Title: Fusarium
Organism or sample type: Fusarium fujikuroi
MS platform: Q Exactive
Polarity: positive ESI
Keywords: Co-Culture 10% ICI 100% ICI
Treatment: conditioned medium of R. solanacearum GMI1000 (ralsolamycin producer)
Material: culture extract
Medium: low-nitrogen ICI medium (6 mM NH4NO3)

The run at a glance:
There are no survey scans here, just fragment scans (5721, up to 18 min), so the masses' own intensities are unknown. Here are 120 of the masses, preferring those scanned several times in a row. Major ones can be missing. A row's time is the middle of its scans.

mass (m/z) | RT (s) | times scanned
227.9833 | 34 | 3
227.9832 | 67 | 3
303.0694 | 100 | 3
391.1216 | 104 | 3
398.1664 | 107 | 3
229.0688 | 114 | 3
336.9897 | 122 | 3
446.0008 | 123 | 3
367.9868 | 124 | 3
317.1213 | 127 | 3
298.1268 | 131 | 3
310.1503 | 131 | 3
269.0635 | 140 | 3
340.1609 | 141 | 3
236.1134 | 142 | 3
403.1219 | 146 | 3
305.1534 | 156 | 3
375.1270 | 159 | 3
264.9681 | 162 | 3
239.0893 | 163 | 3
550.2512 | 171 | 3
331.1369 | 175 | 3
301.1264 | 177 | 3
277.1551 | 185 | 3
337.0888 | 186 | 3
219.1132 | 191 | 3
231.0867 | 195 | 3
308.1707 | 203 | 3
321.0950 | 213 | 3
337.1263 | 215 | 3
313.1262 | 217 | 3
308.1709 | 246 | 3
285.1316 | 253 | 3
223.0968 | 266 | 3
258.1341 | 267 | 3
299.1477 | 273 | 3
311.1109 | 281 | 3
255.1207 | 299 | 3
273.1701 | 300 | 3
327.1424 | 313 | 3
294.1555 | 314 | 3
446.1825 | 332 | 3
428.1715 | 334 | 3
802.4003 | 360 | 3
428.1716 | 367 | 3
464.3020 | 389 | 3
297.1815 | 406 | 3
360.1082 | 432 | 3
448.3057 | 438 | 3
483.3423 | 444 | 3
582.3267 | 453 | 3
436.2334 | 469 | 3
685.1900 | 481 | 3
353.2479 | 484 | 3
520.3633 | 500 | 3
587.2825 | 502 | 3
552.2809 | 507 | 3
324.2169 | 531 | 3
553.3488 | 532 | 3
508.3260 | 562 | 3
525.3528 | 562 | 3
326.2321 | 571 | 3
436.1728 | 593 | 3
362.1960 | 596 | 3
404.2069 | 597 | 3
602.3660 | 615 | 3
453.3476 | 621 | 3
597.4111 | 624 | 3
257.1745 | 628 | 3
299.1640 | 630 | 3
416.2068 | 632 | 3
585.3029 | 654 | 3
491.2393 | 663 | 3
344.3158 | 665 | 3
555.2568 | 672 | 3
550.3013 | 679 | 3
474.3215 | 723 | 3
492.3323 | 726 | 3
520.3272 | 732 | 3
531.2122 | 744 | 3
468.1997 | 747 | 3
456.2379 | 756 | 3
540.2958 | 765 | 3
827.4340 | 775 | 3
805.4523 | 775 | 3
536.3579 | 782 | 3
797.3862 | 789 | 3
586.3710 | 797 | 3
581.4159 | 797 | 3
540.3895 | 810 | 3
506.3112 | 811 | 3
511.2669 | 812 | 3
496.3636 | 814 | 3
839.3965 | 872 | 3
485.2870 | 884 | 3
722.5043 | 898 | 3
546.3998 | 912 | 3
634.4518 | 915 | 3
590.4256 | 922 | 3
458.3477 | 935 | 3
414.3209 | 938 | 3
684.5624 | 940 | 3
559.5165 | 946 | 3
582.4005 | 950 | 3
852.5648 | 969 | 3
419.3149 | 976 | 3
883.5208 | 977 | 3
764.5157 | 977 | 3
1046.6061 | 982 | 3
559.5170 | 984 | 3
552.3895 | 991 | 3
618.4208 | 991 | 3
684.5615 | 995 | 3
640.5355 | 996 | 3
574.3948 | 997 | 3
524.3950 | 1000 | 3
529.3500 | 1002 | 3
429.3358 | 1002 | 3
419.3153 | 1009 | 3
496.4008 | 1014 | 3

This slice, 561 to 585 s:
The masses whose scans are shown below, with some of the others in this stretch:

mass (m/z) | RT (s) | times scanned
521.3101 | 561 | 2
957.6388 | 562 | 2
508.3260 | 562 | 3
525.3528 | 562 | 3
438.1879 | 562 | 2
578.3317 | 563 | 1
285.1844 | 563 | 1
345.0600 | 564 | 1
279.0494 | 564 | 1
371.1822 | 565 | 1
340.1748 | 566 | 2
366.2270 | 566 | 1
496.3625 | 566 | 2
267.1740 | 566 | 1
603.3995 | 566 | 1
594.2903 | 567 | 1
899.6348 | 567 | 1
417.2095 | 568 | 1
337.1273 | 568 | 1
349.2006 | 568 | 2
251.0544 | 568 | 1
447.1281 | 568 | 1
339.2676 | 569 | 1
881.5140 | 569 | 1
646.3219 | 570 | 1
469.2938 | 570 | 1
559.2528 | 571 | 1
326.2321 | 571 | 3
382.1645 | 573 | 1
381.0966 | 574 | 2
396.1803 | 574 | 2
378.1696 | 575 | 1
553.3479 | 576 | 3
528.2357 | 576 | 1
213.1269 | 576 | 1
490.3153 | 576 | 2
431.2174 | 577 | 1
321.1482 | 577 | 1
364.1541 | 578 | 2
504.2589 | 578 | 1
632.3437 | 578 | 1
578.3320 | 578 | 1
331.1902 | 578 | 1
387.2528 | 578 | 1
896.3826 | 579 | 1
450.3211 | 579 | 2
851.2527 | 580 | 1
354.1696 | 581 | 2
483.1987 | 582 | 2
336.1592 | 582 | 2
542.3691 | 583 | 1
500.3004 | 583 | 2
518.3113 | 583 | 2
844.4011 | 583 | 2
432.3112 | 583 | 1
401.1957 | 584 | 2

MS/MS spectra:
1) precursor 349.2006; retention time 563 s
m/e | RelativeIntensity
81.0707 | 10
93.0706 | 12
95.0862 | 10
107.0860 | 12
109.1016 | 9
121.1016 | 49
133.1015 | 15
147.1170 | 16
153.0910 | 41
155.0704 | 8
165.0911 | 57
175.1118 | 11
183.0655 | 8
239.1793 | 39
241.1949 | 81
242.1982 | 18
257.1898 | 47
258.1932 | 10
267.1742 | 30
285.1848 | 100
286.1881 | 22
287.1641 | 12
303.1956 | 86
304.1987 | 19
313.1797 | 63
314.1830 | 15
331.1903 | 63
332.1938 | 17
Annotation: Composition C20H29O5+; not identified further.
Annotated peaks: 81.0707: C6H9+; 93.0706: C7H9+; 95.0862: C7H11+; 107.0860: C8H11+; 109.1016: C8H13+; 121.1016: C9H13+; 133.1015: C10H13+; 147.1170: C11H15+; 153.0910: C9H13O2+; 155.0704: C8H11O3+; 165.0911: C10H13O2+; 175.1118: C12H15O+; 183.0655: C9H11O4+; 239.1793: C18H23+; 241.1949: C18H25+; 257.1898: C18H25O+ loss of C2H4O4; 267.1742: C19H23O+; 285.1848: C19H25O2+ loss of CH2O2 + H2O; 287.1641: C18H23O3+ loss of C2H6O2; 303.1956: C19H27O3+ loss of CH2O2; 313.1797: C20H25O3+ loss of 2 H2O; 331.1903: C20H27O4+ loss of H2O

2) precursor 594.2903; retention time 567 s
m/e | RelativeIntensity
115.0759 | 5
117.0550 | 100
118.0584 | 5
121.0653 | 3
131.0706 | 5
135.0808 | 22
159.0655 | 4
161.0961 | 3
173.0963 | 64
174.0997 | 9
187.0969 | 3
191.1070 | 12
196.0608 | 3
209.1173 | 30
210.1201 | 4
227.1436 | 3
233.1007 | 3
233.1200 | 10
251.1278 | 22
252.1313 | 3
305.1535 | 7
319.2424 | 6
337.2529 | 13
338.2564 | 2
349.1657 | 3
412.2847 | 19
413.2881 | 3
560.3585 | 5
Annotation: Tentatively CC(=O)OCC(O)COc1ccc(C(C)(C)c2ccc(OCC(COC(C)=O)OCC(O)COC(C)=O)cc2)cc1 or a related isomer (C30H40O11, [M+NH4]+).
Annotated peaks: 115.0759: C6H11O2+; 117.0550: C5H9O3+; 131.0706: C6H11O3+; 135.0808: C9H11O+; 159.0655: C7H11O4+; 173.0963: C12H13O+; 191.1070: C12H15O2+; 209.1173: C12H17O3+; 251.1278: C14H19O4+; 305.1535: C21H21O2+; 319.2424: C24H31+; 337.2529: C24H33O+; 412.2847: C26H38NO3+

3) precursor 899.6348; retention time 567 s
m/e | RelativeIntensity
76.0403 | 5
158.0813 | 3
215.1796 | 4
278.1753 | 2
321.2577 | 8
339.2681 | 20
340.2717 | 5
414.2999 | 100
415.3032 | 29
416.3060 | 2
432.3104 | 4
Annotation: Composition C52H87N2O10+; not identified further. Class: Steroids and steroid derivatives.
Annotated peaks: 76.0403: C2H6NO2+; 321.2577: C24H33+; 339.2681: C24H35O+; 414.2999: C26H40NO3+

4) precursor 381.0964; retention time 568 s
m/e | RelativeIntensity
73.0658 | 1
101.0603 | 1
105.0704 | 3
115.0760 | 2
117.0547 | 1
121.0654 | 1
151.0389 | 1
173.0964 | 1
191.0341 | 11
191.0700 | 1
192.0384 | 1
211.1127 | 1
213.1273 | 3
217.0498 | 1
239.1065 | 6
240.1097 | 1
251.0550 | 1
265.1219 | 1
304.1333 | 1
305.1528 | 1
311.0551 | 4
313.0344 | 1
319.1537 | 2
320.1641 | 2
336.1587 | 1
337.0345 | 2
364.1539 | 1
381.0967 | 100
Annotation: Tentative composition C21H17O7+.
Annotated peaks: 101.0603: C5H9O2+; 105.0704: C8H9+; 117.0547: C5H9O3+; 121.0654: C8H9O+; 151.0389: C8H7O3+; 191.0341: C10H7O4+; 191.0700: C11H11O3+; 217.0498: C12H9O4+; 251.0550: C12H11O6+; 265.1219: C18H17O2+; 311.0551: C17H11O6+ loss of C4H6O; 313.0344: C16H9O7+ loss of C5H8; 381.0967: C21H17O7+ (precursor)

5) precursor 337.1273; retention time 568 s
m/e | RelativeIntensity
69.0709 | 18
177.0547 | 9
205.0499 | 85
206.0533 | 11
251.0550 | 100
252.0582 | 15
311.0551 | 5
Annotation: Likely formula C17H20O7 ([M+H]+, ion C17H21O7+).
Annotated peaks: 69.0709: C5H9+; 177.0547: C10H9O3+; 205.0499: C11H9O4+; 251.0550: C12H11O6+ loss of C5H10O

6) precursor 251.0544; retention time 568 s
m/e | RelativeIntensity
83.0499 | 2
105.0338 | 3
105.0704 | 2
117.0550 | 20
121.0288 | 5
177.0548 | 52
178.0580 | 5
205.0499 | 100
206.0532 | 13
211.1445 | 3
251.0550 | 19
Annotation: Composition C12H11O6+; not identified further.
Annotated peaks: 121.0288: C7H5O2+; 177.0548: C10H9O3+ loss of C2H2O3; 205.0499: C11H9O4+ loss of CH2O2; 251.0550: C12H11O6+ (precursor)

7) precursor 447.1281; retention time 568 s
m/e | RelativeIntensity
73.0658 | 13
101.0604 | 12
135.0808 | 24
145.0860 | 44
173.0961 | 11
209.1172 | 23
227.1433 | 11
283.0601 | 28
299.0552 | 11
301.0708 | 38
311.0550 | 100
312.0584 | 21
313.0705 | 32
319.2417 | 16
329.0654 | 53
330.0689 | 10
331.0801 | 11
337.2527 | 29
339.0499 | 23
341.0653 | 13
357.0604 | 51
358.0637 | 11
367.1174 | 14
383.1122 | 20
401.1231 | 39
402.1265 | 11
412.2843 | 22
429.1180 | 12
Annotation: Likely formula C22H22O10 ([M+H]+, ion C22H23O10+).
Annotated peaks: 73.0658: C4H9O+; 101.0604: C5H9O2+; 135.0808: C9H11O+; 145.0860: C7H13O3+; 173.0961: C12H13O+; 209.1172: C12H17O3+; 227.1433: C16H19O+; 283.0601: C16H11O5+; 299.0552: C16H11O6+; 301.0708: C16H13O6+; 311.0550: C17H11O6+; 313.0705: C17H13O6+; 329.0654: C17H13O7+; 341.0653: C18H13O7+; 357.0604: C18H13O8+ loss of C4H10O2; 367.1174: C21H19O6+ loss of CH4O4; 383.1122: C21H19O7+ loss of CH2O2 + H2O; 401.1231: C21H21O8+ loss of CH2O2; 429.1180: C22H21O9+ loss of H2O

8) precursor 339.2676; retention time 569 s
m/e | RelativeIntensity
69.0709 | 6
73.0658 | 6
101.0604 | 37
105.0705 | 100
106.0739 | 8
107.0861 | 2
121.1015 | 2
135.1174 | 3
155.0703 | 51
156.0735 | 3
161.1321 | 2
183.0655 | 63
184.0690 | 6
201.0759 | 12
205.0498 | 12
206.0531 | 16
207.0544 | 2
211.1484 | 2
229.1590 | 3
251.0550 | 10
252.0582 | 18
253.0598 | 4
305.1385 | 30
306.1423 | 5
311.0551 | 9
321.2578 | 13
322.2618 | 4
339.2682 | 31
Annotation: Composition C24H35O+; not identified further. May be an in-source fragment. Much of the strong signal is not assigned to this ion.

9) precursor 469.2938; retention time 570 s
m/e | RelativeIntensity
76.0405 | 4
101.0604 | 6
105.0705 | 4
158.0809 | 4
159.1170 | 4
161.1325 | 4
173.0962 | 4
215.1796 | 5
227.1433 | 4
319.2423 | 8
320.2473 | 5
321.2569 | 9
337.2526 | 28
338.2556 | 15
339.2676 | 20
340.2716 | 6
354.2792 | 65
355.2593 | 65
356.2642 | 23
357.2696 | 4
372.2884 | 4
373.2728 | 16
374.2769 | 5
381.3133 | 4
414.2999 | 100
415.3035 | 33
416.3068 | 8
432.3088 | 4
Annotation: Neutral losses: C5H8O4 to 337.2526. Small ions: 101.0604 C5H9O2+. No formula scored well. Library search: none.

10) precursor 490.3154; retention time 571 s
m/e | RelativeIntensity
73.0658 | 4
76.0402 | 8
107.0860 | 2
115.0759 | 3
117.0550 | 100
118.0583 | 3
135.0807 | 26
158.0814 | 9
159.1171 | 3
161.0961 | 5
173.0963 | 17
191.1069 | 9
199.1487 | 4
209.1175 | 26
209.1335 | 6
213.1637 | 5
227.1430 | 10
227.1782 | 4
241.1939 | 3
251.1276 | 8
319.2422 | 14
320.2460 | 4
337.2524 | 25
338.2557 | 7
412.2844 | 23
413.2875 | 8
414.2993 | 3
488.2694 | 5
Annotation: Composition C28H44NO6+; not identified further. Class: Steroids and steroid derivatives.
Annotated peaks: 73.0658: C4H9O+; 76.0402: C2H6NO2+; 117.0550: C5H9O3+; 135.0807: C9H11O+; 158.0814: C7H12NO3+; 161.0961: C11H13O+; 173.0963: C12H13O+; 191.1069: C12H15O2+; 199.1487: C15H19+; 209.1175: C12H17O3+; 209.1335: C16H17+; 213.1637: C16H21+; 227.1430: C16H19O+; 251.1276: C14H19O4+; 337.2524: C24H33O+; 412.2844: C26H38NO3+ loss of C2H6O3

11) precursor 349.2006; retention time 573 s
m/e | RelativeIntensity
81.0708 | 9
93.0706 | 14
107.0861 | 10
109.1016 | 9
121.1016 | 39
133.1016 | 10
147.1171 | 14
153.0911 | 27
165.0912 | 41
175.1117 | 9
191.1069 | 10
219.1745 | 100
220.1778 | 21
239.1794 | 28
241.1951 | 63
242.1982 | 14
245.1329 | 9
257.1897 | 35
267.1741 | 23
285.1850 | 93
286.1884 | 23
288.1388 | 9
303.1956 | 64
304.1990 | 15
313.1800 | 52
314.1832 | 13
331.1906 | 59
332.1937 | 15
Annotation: Likely formula C20H28O5 ([M+H]+, ion C20H29O5+).
Annotated peaks: 81.0708: C6H9+; 93.0706: C7H9+; 107.0861: C8H11+; 109.1016: C8H13+; 121.1016: C9H13+; 133.1016: C10H13+; 147.1171: C11H15+; 153.0911: C9H13O2+; 165.0912: C10H13O2+; 175.1117: C12H15O+; 191.1069: C12H15O2+; 219.1745: C15H23O+; 239.1794: C18H23+; 241.1951: C18H25+; 245.1329: C19H17+; 257.1897: C18H25O+ loss of C2H4O4; 267.1741: C19H23O+; 285.1850: C19H25O2+ loss of CH2O2 + H2O; 303.1956: C19H27O3+ loss of CH2O2; 313.1800: C20H25O3+ loss of 2 H2O; 331.1906: C20H27O4+ loss of H2O

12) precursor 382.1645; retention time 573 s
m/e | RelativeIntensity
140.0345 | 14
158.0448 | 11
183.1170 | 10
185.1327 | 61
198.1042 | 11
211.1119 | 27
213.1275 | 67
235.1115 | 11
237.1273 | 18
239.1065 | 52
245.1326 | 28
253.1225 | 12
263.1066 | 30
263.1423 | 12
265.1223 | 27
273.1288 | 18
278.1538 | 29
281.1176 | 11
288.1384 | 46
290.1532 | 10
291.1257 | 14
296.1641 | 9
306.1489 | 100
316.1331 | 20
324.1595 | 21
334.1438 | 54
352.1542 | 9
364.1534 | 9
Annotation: Composition C22H24NO5+; not identified further.
Annotated peaks: 140.0345: C6H6NO3+; 158.0448: C6H8NO4+; 183.1170: C14H15+; 185.1327: C14H17+; 198.1042: C14H14O+•; 211.1119: C15H15O+; 213.1275: C15H17O+; 235.1115: C17H15O+; 237.1273: C17H17O+; 239.1065: C16H15O2+; 245.1326: C19H17+; 253.1225: C17H17O2+; 263.1066: C18H15O2+; 265.1223: C18H17O2+; 273.1288: C20H17O+; 278.1538: C19H20NO+; 281.1176: C18H17O3+; 288.1384: C20H18NO+ loss of C2H6O4; 291.1257: C19H17NO2+•; 296.1641: C19H22NO2+ loss of C3H2O3; 306.1489: C20H20NO2+ loss of C2H4O3; 316.1331: C21H18NO2+; 324.1595: C20H22NO3+ loss of C2H2O2; 334.1438: C21H20NO3+ loss of CH4O2; 352.1542: C21H22NO4+ loss of CH2O

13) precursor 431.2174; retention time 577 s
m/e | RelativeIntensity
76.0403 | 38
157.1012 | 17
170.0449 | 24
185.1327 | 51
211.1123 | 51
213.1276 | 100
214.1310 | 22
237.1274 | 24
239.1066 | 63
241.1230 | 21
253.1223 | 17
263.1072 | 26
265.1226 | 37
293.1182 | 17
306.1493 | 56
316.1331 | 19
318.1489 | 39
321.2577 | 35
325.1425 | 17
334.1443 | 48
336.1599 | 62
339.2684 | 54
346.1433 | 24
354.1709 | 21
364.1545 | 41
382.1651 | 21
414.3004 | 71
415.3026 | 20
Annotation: Tentative composition C23H31N2O6+. Another ion of the same compound would help confirm this.
Annotated peaks: 76.0403: C2H6NO2+; 157.1012: C12H13+; 170.0449: C7H8NO4+; 185.1327: C14H17+; 211.1123: C15H15O+; 213.1276: C15H17O+; 237.1274: C17H17O+; 239.1066: C16H15O2+; 241.1230: C16H17O2+; 253.1223: C17H17O2+; 265.1226: C18H17O2+; 306.1493: C20H20NO2+; 316.1331: C21H18NO2+; 318.1489: C21H20NO2+; 334.1443: C21H20NO3+; 336.1599: C21H22NO3+; 346.1433: C22H20NO3+; 354.1709: C21H24NO4+ loss of C2H7NO2; 364.1545: C22H22NO4+; 382.1651: C22H24NO5+

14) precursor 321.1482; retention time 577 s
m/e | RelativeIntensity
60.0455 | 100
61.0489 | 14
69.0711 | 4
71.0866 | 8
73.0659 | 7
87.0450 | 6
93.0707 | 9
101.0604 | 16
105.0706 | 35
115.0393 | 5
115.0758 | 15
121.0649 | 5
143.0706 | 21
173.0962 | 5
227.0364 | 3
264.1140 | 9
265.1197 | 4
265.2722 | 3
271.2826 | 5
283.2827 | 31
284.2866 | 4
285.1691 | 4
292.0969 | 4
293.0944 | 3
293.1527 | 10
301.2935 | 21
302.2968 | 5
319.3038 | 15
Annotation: Small ions: 143.0706 C7H11O3+, 115.0758 C6H11O2+, 105.0706 C8H9+, 101.0604 C5H9O2+, 93.0707 C7H9+, 87.0450 C4H7O2+. No formula scored well. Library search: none.

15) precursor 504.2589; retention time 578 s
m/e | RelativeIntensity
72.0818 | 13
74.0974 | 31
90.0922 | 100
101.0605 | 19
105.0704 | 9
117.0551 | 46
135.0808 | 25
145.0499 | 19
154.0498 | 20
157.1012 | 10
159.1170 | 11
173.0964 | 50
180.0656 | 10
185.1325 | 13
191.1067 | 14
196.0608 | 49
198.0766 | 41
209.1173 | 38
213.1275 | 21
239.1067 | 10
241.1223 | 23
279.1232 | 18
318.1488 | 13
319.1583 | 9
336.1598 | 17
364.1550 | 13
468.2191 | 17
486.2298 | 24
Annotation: Likely formula C27H37NO8 ([M+H]+, ion C27H38NO8+).
Annotated peaks: 72.0818: C4H10N+; 74.0974: C4H12N+; 90.0922: C4H12NO+; 101.0605: C5H9O2+; 105.0704: C8H9+; 117.0551: C5H9O3+; 135.0808: C9H11O+; 145.0499: C6H9O4+; 154.0498: C7H8NO3+; 157.1012: C12H13+; 159.1170: C12H15+; 173.0964: C12H13O+; 180.0656: C9H10NO3+; 185.1325: C14H17+; 191.1067: C12H15O2+; 196.0608: C9H10NO4+; 198.0766: C9H12NO4+; 209.1173: C12H17O3+; 213.1275: C15H17O+; 239.1067: C16H15O2+; 241.1223: C16H17O2+; 279.1232: C15H19O5+

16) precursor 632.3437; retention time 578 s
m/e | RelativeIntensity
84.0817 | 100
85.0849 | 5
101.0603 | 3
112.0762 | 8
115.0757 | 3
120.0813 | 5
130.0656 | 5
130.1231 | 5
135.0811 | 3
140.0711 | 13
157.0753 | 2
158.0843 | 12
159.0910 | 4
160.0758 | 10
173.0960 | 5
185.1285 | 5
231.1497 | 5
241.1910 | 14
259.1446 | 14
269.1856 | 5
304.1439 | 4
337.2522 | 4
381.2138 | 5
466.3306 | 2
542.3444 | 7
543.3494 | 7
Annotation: Tentatively COn1cc(CC2NC(=O)C(CCCCCCO)NC(=O)C3CCCCN3C(=O)C(Cc3ccccc3)NC2=O)c2ccccc21 or a related isomer (C35H45N5O6, [M+H]+).
Ranked candidates for C35H45N5O6 [M+H]+: 0.26 COn1cc(CC2NC(=O)C(CCCCCCO)NC(=O)C3CCCCN3C(=O)C(Cc3ccccc3)NC2=O)c2ccccc21; 0.74 other
Annotated peaks: 84.0817: C5H10N+; 112.0762: C6H10NO+; 120.0813: C8H10N+; 130.0656: C9H8N+; 130.1231: C7H16NO+; 140.0711: C7H10NO2+; 158.0843: C10H10N2+•; 160.0758: C10H10NO+; 173.0960: C12H13O+; 185.1285: C9H17N2O2+; 231.1497: C14H19N2O+; 241.1910: C13H25N2O2+; 259.1446: C15H19N2O2+; 381.2138: C18H29N4O5+

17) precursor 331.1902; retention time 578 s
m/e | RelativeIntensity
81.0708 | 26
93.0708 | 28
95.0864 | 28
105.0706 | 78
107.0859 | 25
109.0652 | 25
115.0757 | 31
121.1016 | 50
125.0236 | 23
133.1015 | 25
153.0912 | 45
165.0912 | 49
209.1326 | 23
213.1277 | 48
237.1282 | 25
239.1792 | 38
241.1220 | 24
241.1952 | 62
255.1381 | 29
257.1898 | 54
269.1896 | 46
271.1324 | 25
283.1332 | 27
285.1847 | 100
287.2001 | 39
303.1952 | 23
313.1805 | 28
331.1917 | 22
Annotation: Composition C20H27O4+; not identified further.
Annotated peaks: 81.0708: C6H9+; 93.0708: C7H9+; 95.0864: C7H11+; 105.0706: C8H9+; 107.0859: C8H11+; 109.0652: C7H9O+; 115.0757: C6H11O2+; 121.1016: C9H13+; 125.0236: C6H5O3+; 133.1015: C10H13+; 153.0912: C9H13O2+; 165.0912: C10H13O2+; 209.1326: C16H17+; 213.1277: C15H17O+; 237.1282: C17H17O+; 239.1792: C18H23+ loss of C2H4O4; 241.1220: C16H17O2+ loss of C4H10O2; 241.1952: C18H25+ loss of C2H2O4; 255.1381: C17H19O2+ loss of C3H8O2; 257.1898: C18H25O+ loss of C2H2O3; 269.1896: C19H25O+ loss of CH2O3; 271.1324: C17H19O3+ loss of C3H8O; 283.1332: C18H19O3+; 285.1847: C19H25O2+ loss of CH2O2; 287.2001: C19H27O2+ loss of CO2; 303.1952: C19H27O3+ loss of CO; 313.1805: C20H25O3+ loss of H2O; 331.1917: C20H27O4+ (precursor)

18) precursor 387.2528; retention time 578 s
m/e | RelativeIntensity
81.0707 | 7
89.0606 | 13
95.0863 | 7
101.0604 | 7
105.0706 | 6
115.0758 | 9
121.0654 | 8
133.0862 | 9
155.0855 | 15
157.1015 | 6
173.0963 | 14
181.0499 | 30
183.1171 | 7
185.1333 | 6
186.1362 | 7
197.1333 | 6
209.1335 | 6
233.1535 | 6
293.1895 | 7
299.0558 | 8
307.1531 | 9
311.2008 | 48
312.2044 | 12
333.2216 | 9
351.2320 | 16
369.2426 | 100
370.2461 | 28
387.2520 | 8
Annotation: Composition C24H35O4+; not identified further.
Annotated peaks: 81.0707: C6H9+; 95.0863: C7H11+; 101.0604: C5H9O2+; 105.0706: C8H9+; 115.0758: C6H11O2+; 121.0654: C8H9O+; 155.0855: C12H11+; 157.1015: C12H13+; 173.0963: C12H13O+; 181.0499: C9H9O4+; 183.1171: C14H15+; 185.1333: C14H17+; 197.1333: C15H17+; 209.1335: C16H17+; 233.1535: C15H21O2+; 293.1895: C21H25O+; 311.2008: C21H27O2+ loss of C3H8O2; 333.2216: C24H29O+ loss of 3 H2O; 351.2320: C24H31O2+ loss of 2 H2O; 369.2426: C24H33O3+ loss of H2O; 387.2520: C24H35O4+ (precursor)

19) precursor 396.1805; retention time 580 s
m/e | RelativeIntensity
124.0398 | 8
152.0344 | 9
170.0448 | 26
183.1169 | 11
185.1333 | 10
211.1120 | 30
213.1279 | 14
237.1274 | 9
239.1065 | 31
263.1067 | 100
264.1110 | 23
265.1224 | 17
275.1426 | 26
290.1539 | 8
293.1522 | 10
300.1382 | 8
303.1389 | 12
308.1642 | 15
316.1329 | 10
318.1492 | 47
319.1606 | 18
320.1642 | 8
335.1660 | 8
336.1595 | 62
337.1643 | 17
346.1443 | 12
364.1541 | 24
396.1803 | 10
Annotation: Composition C23H26NO5+; not identified further.
Annotated peaks: 124.0398: C6H6NO2+; 152.0344: C7H6NO3+; 170.0448: C7H8NO4+; 183.1169: C14H15+; 185.1333: C14H17+; 211.1120: C15H15O+; 213.1279: C15H17O+; 237.1274: C17H17O+; 239.1065: C16H15O2+; 263.1067: C18H15O2+; 265.1224: C18H17O2+; 275.1426: C20H19O+; 290.1539: C20H20NO+; 300.1382: C21H18NO+; 303.1389: C21H19O2+ loss of C2H7NO3; 308.1642: C20H22NO2+ loss of C3H4O3; 316.1329: C21H18NO2+; 318.1492: C21H20NO2+ loss of C2H6O3; 335.1660: C22H23O3+ loss of CH3NO2; 336.1595: C21H22NO3+ loss of C2H4O2; 346.1443: C22H20NO3+; 364.1541: C22H22NO4+ loss of CH4O; 396.1803: C23H26NO5+ (precursor)

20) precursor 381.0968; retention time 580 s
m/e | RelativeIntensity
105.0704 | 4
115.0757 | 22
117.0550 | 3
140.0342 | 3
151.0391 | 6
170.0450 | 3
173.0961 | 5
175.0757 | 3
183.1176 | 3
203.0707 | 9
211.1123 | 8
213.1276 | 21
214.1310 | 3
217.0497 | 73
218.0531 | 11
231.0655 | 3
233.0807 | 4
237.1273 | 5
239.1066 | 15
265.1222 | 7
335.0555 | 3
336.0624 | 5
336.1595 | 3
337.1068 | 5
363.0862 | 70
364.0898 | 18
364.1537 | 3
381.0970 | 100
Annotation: Composition C21H17O7+; not identified further.
Annotated peaks: 105.0704: C8H9+; 117.0550: C5H9O3+; 151.0391: C8H7O3+; 203.0707: C12H11O3+; 217.0497: C12H9O4+; 231.0655: C13H11O4+; 233.0807: C13H13O4+; 265.1222: C18H17O2+; 337.1068: C20H17O5+ loss of CO2; 363.0862: C21H15O6+ loss of H2O; 381.0970: C21H17O7+ (precursor)

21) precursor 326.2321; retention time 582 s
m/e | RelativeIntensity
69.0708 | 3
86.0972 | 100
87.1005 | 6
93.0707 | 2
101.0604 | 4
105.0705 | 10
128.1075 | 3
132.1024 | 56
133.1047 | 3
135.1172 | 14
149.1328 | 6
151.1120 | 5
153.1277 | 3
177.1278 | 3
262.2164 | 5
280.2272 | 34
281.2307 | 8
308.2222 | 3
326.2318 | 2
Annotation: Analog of FA 10:1 amide of leucine; mass difference +42.0106, +C2H2O. 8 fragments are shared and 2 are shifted. Likely C18H31NO4, observed as [M+H]+. The formula is firmer than the structure.
Annotated peaks: 69.0708: C5H9+; 86.0972: C5H12N+; 93.0707: C7H9+; 128.1075: C7H14NO+; 132.1024: C6H14NO2+; 135.1172: C10H15+; 151.1120: C10H15O+; 153.1277: C10H17O+; 177.1278: C12H17O+; 280.2272: C17H30NO2+ loss of CH2O2; 308.2222: C18H30NO3+ loss of H2O; 326.2318: C18H32NO4+ (precursor)

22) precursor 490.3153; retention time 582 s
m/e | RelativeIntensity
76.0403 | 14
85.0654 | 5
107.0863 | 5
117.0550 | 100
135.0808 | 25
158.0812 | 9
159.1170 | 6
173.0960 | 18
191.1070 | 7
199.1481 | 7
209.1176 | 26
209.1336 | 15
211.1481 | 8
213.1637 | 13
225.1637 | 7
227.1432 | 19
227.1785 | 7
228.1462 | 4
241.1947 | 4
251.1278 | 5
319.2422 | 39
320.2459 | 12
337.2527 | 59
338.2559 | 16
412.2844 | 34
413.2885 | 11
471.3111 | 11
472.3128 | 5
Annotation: Composition C28H44NO6+; not identified further.
Annotated peaks: 76.0403: C2H6NO2+; 85.0654: C5H9O+; 107.0863: C8H11+; 117.0550: C5H9O3+; 135.0808: C9H11O+; 158.0812: C7H12NO3+; 159.1170: C12H15+; 173.0960: C12H13O+; 191.1070: C12H15O2+; 199.1481: C15H19+; 209.1176: C12H17O3+; 209.1336: C16H17+; 211.1481: C16H19+; 213.1637: C16H21+; 225.1637: C17H21+; 227.1432: C16H19O+; 241.1947: C18H25+; 251.1278: C14H19O4+; 337.2527: C24H33O+; 412.2844: C26H38NO3+ loss of C2H6O3

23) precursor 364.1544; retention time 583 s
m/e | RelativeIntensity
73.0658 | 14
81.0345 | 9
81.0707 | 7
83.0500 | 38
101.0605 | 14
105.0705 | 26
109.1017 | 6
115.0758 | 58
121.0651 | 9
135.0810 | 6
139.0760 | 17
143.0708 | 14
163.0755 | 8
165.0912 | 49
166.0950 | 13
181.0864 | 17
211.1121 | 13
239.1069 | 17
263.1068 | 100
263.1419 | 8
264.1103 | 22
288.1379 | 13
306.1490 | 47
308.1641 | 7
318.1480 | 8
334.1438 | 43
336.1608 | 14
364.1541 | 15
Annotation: Tentative composition C22H22NO4+.
Annotated peaks: 73.0658: C4H9O+; 81.0345: C5H5O+; 81.0707: C6H9+; 83.0500: C5H7O+; 101.0605: C5H9O2+; 105.0705: C8H9+; 109.1017: C8H13+; 115.0758: C6H11O2+; 121.0651: C8H9O+; 135.0810: C9H11O+; 139.0760: C8H11O2+; 143.0708: C7H11O3+; 163.0755: C10H11O2+; 165.0912: C10H13O2+; 181.0864: C10H13O3+; 211.1121: C15H15O+; 239.1069: C16H15O2+; 263.1068: C18H15O2+; 288.1379: C20H18NO+ loss of C2H4O3; 306.1490: C20H20NO2+ loss of C2H2O2; 308.1641: C20H22NO2+ loss of C2O2; 334.1438: C21H20NO3+ loss of CH2O; 336.1608: C21H22NO3+ loss of CO; 364.1541: C22H22NO4+ (precursor)

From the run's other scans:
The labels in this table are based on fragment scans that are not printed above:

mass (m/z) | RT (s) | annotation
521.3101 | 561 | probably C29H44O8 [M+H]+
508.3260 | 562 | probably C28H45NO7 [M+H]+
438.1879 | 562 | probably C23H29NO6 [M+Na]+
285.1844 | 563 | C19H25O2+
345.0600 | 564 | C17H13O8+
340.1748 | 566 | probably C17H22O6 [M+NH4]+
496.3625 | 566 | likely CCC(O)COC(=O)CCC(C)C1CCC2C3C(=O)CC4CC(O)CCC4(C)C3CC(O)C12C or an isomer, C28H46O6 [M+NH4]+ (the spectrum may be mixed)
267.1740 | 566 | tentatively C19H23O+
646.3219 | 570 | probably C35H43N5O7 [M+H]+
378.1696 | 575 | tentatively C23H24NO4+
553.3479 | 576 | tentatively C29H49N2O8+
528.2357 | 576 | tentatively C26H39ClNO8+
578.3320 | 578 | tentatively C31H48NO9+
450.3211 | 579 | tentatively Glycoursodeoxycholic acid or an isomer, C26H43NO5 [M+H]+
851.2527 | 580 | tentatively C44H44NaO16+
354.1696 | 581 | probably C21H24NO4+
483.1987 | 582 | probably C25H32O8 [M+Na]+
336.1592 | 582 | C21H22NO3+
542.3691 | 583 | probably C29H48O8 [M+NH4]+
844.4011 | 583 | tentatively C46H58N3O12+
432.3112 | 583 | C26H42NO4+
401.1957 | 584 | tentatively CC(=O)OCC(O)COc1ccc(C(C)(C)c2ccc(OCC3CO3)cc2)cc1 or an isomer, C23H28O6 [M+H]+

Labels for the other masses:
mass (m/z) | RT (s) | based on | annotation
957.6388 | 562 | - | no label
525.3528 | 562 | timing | probably [M+NH4]+ of the molecule that gives 508.3260 (C28H45NO7)
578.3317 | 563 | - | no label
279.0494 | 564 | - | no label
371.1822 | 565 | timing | probably [M+Na]+ of the molecule that gives 349.2006 (C20H28O5)
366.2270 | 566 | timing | probably [M+NH4]+ of the molecule that gives 349.2006 (C20H28O5)
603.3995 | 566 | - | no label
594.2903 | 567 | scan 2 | tentatively CC(=O)OCC(O)COc1ccc(C(C)(C)c2ccc(OCC(COC(C)=O)OCC(O)COC(C)=O)cc2)cc1 or an isomer, C30H40O11 [M+NH4]+
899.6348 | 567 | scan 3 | C52H87N2O10+
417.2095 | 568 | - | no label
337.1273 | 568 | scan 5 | probably C17H20O7 [M+H]+
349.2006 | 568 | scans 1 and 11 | probably C20H28O5 [M+H]+
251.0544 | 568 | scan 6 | C12H11O6+
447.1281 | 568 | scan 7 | probably C22H22O10 [M+H]+
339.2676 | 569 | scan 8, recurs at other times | probably C24H35O+ (the spectrum may be mixed) (perhaps background, or a peak's tail)
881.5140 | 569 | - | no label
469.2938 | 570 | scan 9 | no label
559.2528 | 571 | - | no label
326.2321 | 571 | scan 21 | probably C18H31NO4 [M+H]+
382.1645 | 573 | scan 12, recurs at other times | C22H24NO5+ (perhaps background, or a peak's tail)
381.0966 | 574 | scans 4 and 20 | tentatively C21H17O7+
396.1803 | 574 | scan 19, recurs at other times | C23H26NO5+ (perhaps background, or a peak's tail)
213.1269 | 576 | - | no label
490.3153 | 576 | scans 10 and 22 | C28H44NO6+
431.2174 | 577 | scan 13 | tentatively C23H31N2O6+
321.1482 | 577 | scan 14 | no label
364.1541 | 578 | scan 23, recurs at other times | tentatively C22H22NO4+ (perhaps background, or a peak's tail)
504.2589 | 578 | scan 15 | probably C27H37NO8 [M+H]+
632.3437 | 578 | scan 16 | tentatively COn1cc(CC2NC(=O)C(CCCCCCO)NC(=O)C3CCCCN3C(=O)C(Cc3ccccc3)NC2=O)c2ccccc21 or an isomer, C35H45N5O6 [M+H]+
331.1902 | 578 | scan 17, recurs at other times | C20H27O4+ (perhaps background, or a peak's tail)
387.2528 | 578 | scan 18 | C24H35O4+
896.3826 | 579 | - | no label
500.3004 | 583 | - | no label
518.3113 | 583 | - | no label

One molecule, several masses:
- At 562 s, 2 masses probably come from one molecule, C28H45NO7: 508.3260 [M+H]+ and 525.3528 [M+NH4]+.
- At 568 s, 3 masses probably come from one molecule, C20H28O5: 349.2006 [M+H]+, 371.1822 [M+Na]+ and 366.2270 [M+NH4]+.